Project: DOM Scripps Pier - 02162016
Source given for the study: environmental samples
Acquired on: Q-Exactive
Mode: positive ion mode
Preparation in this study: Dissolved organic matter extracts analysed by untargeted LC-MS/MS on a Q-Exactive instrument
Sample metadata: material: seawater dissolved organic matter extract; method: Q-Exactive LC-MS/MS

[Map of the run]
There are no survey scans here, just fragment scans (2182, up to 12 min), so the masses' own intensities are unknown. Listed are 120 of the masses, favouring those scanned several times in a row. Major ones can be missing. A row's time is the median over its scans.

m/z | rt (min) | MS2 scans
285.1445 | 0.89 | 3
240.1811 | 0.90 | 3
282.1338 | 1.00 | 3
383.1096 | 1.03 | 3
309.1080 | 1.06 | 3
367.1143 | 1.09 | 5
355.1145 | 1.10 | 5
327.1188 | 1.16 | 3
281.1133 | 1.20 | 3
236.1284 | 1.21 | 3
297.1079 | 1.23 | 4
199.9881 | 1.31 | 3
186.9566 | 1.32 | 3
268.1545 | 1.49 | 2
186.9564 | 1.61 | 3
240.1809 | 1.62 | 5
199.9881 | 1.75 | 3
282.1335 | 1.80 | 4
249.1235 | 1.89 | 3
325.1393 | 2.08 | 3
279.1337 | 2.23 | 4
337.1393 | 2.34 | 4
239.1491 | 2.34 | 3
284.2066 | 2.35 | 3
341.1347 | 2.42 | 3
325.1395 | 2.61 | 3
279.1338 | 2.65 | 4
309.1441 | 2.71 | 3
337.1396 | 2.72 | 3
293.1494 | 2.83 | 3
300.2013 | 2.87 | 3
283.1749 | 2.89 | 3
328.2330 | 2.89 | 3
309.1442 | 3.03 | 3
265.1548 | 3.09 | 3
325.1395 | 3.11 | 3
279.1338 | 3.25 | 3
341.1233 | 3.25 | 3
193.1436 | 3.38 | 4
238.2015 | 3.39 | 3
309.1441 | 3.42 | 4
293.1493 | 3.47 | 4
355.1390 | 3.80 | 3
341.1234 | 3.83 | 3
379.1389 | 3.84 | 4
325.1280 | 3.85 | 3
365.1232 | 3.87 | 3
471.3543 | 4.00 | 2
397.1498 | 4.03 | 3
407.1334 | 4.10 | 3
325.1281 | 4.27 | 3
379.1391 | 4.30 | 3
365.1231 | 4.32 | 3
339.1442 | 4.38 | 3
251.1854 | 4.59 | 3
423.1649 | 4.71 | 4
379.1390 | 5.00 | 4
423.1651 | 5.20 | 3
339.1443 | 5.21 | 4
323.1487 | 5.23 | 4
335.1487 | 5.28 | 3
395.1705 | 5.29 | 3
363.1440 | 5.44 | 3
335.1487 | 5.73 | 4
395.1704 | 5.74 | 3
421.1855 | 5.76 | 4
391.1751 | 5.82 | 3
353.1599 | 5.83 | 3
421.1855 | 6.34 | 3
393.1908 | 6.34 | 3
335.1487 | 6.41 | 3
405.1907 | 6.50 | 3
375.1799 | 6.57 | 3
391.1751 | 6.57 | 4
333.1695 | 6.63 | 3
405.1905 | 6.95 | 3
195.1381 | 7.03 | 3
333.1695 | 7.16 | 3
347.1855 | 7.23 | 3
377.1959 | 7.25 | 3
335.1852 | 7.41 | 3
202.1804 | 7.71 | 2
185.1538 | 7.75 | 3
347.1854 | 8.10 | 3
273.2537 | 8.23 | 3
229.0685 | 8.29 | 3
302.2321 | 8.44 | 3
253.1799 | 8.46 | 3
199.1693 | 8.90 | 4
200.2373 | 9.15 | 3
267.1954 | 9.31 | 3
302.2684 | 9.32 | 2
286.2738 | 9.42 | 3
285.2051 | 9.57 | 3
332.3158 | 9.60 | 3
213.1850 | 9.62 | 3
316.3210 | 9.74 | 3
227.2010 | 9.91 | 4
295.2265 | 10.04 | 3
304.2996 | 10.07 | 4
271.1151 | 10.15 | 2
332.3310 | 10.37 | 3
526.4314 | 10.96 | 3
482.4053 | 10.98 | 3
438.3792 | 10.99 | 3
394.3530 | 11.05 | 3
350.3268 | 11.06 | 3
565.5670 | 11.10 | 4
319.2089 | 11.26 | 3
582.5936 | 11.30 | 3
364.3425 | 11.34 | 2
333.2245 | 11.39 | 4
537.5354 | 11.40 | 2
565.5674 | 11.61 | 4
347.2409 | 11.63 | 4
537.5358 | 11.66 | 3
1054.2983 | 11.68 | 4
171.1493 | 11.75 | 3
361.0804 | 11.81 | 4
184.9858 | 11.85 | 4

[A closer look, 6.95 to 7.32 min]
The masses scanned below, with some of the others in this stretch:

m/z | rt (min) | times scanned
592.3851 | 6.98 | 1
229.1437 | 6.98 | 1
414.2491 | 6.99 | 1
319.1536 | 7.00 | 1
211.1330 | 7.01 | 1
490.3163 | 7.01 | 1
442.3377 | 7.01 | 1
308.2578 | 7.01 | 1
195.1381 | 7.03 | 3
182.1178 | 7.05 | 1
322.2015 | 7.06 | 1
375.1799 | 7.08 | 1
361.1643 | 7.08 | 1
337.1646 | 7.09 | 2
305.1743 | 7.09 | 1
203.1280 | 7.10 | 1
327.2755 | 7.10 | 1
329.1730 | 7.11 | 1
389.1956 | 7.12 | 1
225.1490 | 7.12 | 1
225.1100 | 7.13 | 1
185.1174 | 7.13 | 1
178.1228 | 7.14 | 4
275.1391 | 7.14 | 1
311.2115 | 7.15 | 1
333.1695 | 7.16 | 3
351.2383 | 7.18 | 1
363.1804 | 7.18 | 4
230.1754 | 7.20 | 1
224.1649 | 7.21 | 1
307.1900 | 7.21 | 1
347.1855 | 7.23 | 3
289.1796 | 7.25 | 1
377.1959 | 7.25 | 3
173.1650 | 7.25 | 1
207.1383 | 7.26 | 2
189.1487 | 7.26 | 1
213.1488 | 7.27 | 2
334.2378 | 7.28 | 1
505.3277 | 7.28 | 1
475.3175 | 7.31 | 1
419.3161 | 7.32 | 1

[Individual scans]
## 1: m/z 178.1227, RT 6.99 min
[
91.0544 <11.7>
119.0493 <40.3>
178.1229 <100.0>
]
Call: Neutral losses: C3H9N to 119.0493. Ion formula C11H16NO+; adduct and structure open.

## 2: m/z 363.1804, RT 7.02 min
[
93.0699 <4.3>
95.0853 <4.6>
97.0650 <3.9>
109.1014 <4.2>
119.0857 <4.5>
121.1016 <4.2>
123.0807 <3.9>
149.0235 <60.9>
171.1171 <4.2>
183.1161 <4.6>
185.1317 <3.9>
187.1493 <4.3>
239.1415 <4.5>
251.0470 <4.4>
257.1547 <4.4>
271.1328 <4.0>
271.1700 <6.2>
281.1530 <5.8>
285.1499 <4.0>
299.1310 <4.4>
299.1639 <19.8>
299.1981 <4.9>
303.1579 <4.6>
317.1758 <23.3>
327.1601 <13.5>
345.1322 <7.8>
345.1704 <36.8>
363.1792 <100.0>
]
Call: Neutral losses: H2O to 345.1704, 2 H2O to 327.1601, CH2O2 to 317.1758, CH2O2 + H2O to 299.1639. C20H27O6+; most likely C20H26O6 as [M+H]+. No structure assigned. A better scan would help confirm this.

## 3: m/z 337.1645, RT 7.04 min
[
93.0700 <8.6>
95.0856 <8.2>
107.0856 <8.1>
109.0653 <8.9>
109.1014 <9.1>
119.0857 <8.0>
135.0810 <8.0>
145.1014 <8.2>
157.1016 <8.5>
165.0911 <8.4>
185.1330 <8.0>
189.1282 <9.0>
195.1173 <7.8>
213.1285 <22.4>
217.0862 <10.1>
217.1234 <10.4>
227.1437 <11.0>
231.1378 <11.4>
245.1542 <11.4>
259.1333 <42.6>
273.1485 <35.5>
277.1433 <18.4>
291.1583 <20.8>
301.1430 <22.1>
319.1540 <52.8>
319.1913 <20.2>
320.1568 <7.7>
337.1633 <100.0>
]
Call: C18H25O6+; most likely C18H24O6 as [M+H]+. No structure assigned.

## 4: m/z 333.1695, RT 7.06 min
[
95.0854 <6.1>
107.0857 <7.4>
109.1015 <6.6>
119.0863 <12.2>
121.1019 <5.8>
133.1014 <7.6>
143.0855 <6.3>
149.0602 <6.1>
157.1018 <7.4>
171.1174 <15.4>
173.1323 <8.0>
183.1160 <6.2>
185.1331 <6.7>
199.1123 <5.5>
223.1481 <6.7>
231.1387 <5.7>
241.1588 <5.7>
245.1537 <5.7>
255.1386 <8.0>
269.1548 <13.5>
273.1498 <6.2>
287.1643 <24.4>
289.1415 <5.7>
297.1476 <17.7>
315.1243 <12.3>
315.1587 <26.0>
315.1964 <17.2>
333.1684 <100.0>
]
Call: Ion formula C19H25O5+; adduct and structure open.

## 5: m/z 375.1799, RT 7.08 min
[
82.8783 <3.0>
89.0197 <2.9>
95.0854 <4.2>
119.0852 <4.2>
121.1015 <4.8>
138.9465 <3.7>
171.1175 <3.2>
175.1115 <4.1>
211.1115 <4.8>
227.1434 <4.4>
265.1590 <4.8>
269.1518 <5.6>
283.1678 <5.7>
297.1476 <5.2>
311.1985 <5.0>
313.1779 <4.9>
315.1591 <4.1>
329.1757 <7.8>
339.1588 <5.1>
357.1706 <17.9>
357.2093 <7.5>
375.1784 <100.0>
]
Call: Neutral losses: H2O to 357.1706, 2 H2O to 339.1588, CH2O2 to 329.1757, C2H4O2 to 315.1591. By mass alone: 171.1175 C13H15+, 121.1015 C9H13+, 119.0852 C9H11+, 95.0854 C7H11+.

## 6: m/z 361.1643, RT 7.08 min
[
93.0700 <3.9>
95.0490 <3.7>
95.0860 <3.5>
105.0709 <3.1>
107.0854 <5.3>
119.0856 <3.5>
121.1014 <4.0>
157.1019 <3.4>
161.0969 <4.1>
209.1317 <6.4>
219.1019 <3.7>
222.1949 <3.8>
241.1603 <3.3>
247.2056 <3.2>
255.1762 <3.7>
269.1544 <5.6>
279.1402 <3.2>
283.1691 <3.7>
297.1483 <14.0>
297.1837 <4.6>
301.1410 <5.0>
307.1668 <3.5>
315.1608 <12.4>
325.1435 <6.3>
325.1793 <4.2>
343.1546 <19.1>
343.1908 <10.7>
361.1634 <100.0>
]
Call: C20H25O6+; most likely C20H24O6 as [M+H]+. No structure assigned.
Chance of each structure for C20H24O6 [M+H]+:
Triptolide, CC(C)C12OC1C1OC13C1(C)CCC4=C(COC4=O)C1CC1OC13C2O: 45%
C=C1C2CC3OC(=O)C4C(C)(C)CCC5OC(=O)C(C2)(C1O)C3C54C=O: 5%
Quassinol, CC1=C(O)C2OC3(O)C(=O)CC(C)C4CC5OC(=O)C=C1C5(C)C2C43C: 4%
something else: 46%

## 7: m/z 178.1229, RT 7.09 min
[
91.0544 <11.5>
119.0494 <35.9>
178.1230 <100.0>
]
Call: Ion formula C11H16NO+; adduct and structure open.
Chance of each structure for C11H16NO [M]+:
trimethyl(phenacyl)azanium, C[N+](C)(C)CC(=O)c1ccccc1: 15%
(2-formylphenyl)methyl-trimethylazanium, C[N+](C)(C)Cc1ccccc1C=O: 5%
something else: 80%

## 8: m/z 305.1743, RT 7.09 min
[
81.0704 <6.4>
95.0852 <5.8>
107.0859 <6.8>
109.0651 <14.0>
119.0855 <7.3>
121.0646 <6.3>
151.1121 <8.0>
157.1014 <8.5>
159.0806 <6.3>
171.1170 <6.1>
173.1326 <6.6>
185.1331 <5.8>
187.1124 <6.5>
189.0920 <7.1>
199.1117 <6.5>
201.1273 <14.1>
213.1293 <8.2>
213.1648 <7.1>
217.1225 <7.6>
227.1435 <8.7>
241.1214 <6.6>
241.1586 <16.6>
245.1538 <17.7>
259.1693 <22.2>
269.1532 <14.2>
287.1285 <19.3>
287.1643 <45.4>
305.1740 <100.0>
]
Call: Ion formula C18H25O4+; adduct and structure open.

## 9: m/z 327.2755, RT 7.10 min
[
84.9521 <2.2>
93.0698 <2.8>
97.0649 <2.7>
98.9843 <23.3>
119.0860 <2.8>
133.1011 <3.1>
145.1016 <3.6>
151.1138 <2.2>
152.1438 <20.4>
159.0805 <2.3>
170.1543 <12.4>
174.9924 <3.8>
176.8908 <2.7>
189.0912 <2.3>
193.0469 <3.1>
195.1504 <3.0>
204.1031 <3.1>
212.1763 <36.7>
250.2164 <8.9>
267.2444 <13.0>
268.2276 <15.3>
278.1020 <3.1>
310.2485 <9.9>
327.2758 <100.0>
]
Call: C17H35N4O2+; most likely C17H34N4O2 as [M+H]+. No structure assigned.

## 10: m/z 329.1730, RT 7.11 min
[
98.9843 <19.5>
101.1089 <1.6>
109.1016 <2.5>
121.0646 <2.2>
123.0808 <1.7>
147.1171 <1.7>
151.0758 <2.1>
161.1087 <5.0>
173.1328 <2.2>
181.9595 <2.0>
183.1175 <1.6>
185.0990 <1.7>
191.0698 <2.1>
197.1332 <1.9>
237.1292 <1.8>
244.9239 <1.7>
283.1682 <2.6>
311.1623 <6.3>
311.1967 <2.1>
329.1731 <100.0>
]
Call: Neutral losses: H2O to 311.1623, CH2O2 to 283.1682. By mass alone: 173.1328 C13H17+, 151.0758 C9H11O2+, 147.1171 C11H15+, 123.0808 C8H11O+, 109.1016 C8H13+. Ranked ion formulas (unconfirmed): C13H30O7P+ 0.67; C18H26NaO4+ 0.15. Top candidate: [M+H]+ of C13H29O7P.

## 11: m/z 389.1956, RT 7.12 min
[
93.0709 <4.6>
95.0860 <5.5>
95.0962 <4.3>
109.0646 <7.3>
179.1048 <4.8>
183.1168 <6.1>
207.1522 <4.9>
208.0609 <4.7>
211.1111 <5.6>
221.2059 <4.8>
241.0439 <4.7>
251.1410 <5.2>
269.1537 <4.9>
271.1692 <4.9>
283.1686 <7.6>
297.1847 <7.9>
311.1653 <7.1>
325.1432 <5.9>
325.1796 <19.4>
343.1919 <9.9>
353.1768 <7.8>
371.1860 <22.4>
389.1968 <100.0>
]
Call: Neutral losses: H2O to 371.1860, CH2O2 + H2O to 325.1796. [M+H]+ of C22H28O6; best candidate, uncertain: Quassin, COC1=CC(C)C2CC3OC(=O)CC4C(C)=C(OC)C(=O)C(C2(C)C1=O)C34C. Class: Prenol lipids.
Chance of each structure for C22H28O6 [M+H]+:
Quassin, COC1=CC(C)C2CC3OC(=O)CC4C(C)=C(OC)C(=O)C(C2(C)C1=O)C34C: 57%
CC12CCC(=O)C=C1CCC1C2C(=O)CC2(C)C1CCC21OC(=O)C(O)C1O: 7%
COC1=CC(C)C2CC3OC(=O)C=C4C(C)C5OCOC5C(C43C)C2(C)C1=O: 4%
something else: 32%

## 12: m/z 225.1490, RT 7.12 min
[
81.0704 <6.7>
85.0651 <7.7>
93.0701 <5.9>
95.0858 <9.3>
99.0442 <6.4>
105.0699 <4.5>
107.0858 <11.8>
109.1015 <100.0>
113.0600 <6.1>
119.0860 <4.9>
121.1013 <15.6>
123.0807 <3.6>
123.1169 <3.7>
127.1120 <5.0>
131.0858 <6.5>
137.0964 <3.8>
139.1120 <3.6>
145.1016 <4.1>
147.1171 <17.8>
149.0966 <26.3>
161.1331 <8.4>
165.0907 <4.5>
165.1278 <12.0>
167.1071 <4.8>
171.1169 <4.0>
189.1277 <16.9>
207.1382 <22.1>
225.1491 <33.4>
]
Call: C13H21O3+; most likely C13H20O3 as [M+H]+. No structure assigned.

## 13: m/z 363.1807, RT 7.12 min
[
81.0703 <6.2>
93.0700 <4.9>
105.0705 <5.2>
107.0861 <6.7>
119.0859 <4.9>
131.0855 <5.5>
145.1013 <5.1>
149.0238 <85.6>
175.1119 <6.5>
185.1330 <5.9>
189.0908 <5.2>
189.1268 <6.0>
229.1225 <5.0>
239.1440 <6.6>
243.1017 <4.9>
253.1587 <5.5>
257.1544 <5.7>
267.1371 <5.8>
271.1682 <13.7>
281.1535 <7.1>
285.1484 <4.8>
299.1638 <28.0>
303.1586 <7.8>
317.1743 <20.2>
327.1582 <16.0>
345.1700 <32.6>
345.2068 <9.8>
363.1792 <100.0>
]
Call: C20H27O6+; most likely C20H26O6 as [M+H]+. No structure assigned.

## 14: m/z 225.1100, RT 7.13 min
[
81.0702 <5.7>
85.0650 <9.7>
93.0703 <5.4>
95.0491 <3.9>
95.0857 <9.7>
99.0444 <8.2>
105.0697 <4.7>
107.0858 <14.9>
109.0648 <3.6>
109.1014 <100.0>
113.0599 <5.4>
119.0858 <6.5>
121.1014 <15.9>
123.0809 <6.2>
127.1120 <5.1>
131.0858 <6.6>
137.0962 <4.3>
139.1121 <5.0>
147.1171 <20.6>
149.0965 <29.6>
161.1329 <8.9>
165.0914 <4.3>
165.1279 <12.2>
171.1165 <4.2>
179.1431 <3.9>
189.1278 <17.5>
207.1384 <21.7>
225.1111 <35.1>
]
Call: Best ion formula, uncertain: C10H18NaO4+.

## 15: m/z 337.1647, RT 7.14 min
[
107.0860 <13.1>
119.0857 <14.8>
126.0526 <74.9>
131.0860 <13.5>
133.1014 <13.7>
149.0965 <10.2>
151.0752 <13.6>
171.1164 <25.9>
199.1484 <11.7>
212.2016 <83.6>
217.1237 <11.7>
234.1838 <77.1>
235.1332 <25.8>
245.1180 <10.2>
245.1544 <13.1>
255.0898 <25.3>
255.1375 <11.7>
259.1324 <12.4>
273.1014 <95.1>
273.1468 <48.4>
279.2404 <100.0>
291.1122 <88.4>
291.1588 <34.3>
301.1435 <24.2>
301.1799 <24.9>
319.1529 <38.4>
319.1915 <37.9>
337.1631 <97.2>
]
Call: Neutral losses: 2 H2O to 301.1435, CH2O2 to 291.1588. Ion formula C18H25O6+; adduct and structure open. A better scan would help confirm this.

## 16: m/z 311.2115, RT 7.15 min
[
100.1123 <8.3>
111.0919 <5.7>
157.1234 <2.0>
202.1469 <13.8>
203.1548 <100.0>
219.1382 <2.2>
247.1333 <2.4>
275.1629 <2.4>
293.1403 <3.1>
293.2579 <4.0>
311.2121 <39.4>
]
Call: Ion formula C20H27N2O+; adduct and structure open.

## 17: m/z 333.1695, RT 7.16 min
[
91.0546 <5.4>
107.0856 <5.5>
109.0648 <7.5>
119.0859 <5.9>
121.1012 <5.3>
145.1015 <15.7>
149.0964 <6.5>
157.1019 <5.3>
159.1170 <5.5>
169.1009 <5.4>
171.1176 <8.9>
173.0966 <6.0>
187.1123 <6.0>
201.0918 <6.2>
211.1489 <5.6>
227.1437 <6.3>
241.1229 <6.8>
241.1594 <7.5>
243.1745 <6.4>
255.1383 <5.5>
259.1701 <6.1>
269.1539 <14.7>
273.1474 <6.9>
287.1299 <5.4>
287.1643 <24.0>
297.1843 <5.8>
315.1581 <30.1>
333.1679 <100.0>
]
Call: Neutral losses: H2O to 315.1581, CH2O2 to 287.1643, CH2O2 + H2O to 269.1539, C6H10O5 to 171.1176. By mass alone: 171.1176 C13H15+, 149.0964 C10H13O+, 145.1015 C11H13+, 119.0859 C9H11+, 109.0648 C7H9O+.

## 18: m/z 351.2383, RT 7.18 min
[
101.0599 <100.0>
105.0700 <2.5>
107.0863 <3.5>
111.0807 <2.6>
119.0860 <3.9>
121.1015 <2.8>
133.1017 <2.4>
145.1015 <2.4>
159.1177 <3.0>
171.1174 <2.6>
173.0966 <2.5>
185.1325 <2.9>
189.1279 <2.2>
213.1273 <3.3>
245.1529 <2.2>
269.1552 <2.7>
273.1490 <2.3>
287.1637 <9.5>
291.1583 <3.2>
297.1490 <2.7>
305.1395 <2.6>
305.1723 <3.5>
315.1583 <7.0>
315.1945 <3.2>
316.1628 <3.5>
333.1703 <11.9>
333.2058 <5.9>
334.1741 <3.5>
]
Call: By mass alone: 101.0599 C5H9O2+. Ranked ion formulas (unconfirmed): C17H35O7+ 0.44.

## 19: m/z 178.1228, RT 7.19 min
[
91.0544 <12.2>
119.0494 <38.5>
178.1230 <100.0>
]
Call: Neutral losses: C3H9N to 119.0494. Ion formula C11H16NO+; adduct and structure open.
Chance of each structure for C11H16NO [M]+:
trimethyl(phenacyl)azanium, C[N+](C)(C)CC(=O)c1ccccc1: 28%
(2-formylphenyl)methyl-trimethylazanium, C[N+](C)(C)Cc1ccccc1C=O: 18%
[(E)-2-(4-hydroxyphenyl)ethenyl]-trimethylazanium, C[N+](C)(C)C=Cc1ccc(O)cc1: 13%
trimethyl-(4-methylbenzoyl)azanium, Cc1ccc(C(=O)[N+](C)(C)C)cc1: 5%
something else: 36%

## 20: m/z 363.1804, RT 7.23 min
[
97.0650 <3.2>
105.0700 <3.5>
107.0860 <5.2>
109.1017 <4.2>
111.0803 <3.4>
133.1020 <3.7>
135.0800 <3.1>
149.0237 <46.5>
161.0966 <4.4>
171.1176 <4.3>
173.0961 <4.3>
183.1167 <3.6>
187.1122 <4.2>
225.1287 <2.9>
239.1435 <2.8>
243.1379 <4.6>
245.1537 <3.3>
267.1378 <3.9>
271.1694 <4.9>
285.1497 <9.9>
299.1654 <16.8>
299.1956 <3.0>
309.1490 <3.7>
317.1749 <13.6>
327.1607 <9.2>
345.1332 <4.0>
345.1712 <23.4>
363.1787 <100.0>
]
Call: C20H27O6+; most likely C20H26O6 as [M+H]+. No structure assigned.

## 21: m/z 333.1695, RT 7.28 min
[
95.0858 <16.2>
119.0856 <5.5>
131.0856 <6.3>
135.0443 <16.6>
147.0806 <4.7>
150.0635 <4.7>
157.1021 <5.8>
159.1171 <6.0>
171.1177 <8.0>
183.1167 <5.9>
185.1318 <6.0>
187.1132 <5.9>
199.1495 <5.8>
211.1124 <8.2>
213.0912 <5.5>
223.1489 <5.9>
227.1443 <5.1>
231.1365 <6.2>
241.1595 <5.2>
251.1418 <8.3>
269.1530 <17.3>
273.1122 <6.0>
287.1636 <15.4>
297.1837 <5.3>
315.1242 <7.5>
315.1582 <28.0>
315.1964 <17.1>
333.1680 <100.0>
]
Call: Neutral losses: H2O to 315.1582, CH2O2 to 287.1636, CH2O2 + H2O to 269.1530, C6H10O5 to 171.1177. By mass alone: 171.1177 C13H15+, 159.1171 C12H15+, 131.0856 C10H11+, 119.0856 C9H11+, 95.0858 C7H11+.

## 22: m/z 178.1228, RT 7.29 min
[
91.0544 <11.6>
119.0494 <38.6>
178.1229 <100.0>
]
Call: Neutral losses: C3H9N to 119.0494. Ion formula C11H16NO+; adduct and structure open.
Chance of each structure for C11H16NO [M]+:
trimethyl(phenacyl)azanium, C[N+](C)(C)CC(=O)c1ccccc1: 28%
(2-formylphenyl)methyl-trimethylazanium, C[N+](C)(C)Cc1ccccc1C=O: 18%
[(E)-2-(4-hydroxyphenyl)ethenyl]-trimethylazanium, C[N+](C)(C)C=Cc1ccc(O)cc1: 13%
trimethyl-(4-methylbenzoyl)azanium, Cc1ccc(C(=O)[N+](C)(C)C)cc1: 5%
something else: 36%

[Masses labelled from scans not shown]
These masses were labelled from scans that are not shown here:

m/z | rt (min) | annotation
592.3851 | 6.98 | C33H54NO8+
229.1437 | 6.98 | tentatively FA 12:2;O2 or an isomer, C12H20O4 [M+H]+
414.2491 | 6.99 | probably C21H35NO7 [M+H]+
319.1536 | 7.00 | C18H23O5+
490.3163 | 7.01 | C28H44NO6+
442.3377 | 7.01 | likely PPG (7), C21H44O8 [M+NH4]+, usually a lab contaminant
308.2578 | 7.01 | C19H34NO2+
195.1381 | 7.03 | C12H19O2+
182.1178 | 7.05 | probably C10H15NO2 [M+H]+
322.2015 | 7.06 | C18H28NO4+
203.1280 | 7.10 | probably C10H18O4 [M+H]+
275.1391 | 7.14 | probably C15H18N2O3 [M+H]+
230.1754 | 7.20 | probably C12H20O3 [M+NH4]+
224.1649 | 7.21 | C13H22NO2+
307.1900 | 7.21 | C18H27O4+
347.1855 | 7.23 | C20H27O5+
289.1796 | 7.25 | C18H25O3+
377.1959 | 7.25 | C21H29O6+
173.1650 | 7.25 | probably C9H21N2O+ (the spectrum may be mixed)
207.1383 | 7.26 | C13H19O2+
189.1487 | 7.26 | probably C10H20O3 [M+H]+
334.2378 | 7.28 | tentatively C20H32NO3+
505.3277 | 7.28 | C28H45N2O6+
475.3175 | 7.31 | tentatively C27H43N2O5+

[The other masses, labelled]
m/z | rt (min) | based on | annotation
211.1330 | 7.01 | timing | probably [M+H-H2O]+ of the molecule that gives 229.1437 (tentatively FA 12:2;O2 or an isomer)
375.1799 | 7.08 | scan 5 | no label
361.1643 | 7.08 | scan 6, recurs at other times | probably C20H24O6 [M+H]+ (perhaps background, or a peak's tail)
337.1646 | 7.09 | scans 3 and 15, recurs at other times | probably C18H24O6 [M+H]+ (perhaps background, or a peak's tail)
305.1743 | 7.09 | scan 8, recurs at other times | C18H25O4+ (perhaps background, or a peak's tail)
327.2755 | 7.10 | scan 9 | probably C17H34N4O2 [M+H]+
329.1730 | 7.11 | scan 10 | no label
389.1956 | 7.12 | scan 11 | tentatively Quassin, C22H28O6 [M+H]+
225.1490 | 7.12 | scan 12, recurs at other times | probably C13H20O3 [M+H]+ (perhaps background, or a peak's tail)
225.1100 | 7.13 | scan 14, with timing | probably [M+Na]+ of the molecule that gives 203.1280 (C10H18O4)
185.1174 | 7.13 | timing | probably [M+H-H2O]+ of the molecule that gives 203.1280 (C10H18O4)
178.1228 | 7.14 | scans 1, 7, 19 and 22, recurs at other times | C11H16NO+ (perhaps background, or a peak's tail)
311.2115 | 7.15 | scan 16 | C20H27N2O+
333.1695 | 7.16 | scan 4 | C19H25O5+
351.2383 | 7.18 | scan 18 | no label
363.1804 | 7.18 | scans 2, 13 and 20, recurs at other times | probably C20H26O6 [M+H]+ (perhaps background, or a peak's tail)
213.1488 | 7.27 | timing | probably [M+H]+ of the molecule that gives 230.1754 (C12H20O3)
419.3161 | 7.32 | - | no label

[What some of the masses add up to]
- At 6.98 min, 2 masses probably come from one molecule, tentatively FA 12:2;O2 or an isomer (C12H20O4): 229.1437 [M+H]+ and 211.1330 [M+H-H2O]+.
- At 7.10 min, 3 masses probably come from one molecule, C10H18O4: 203.1280 [M+H]+, 225.1100 [M+Na]+ and 185.1174 [M+H-H2O]+.
- At 7.20 min, 2 masses probably come from one molecule, C12H20O3: 230.1754 [M+NH4]+ and 213.1488 [M+H]+.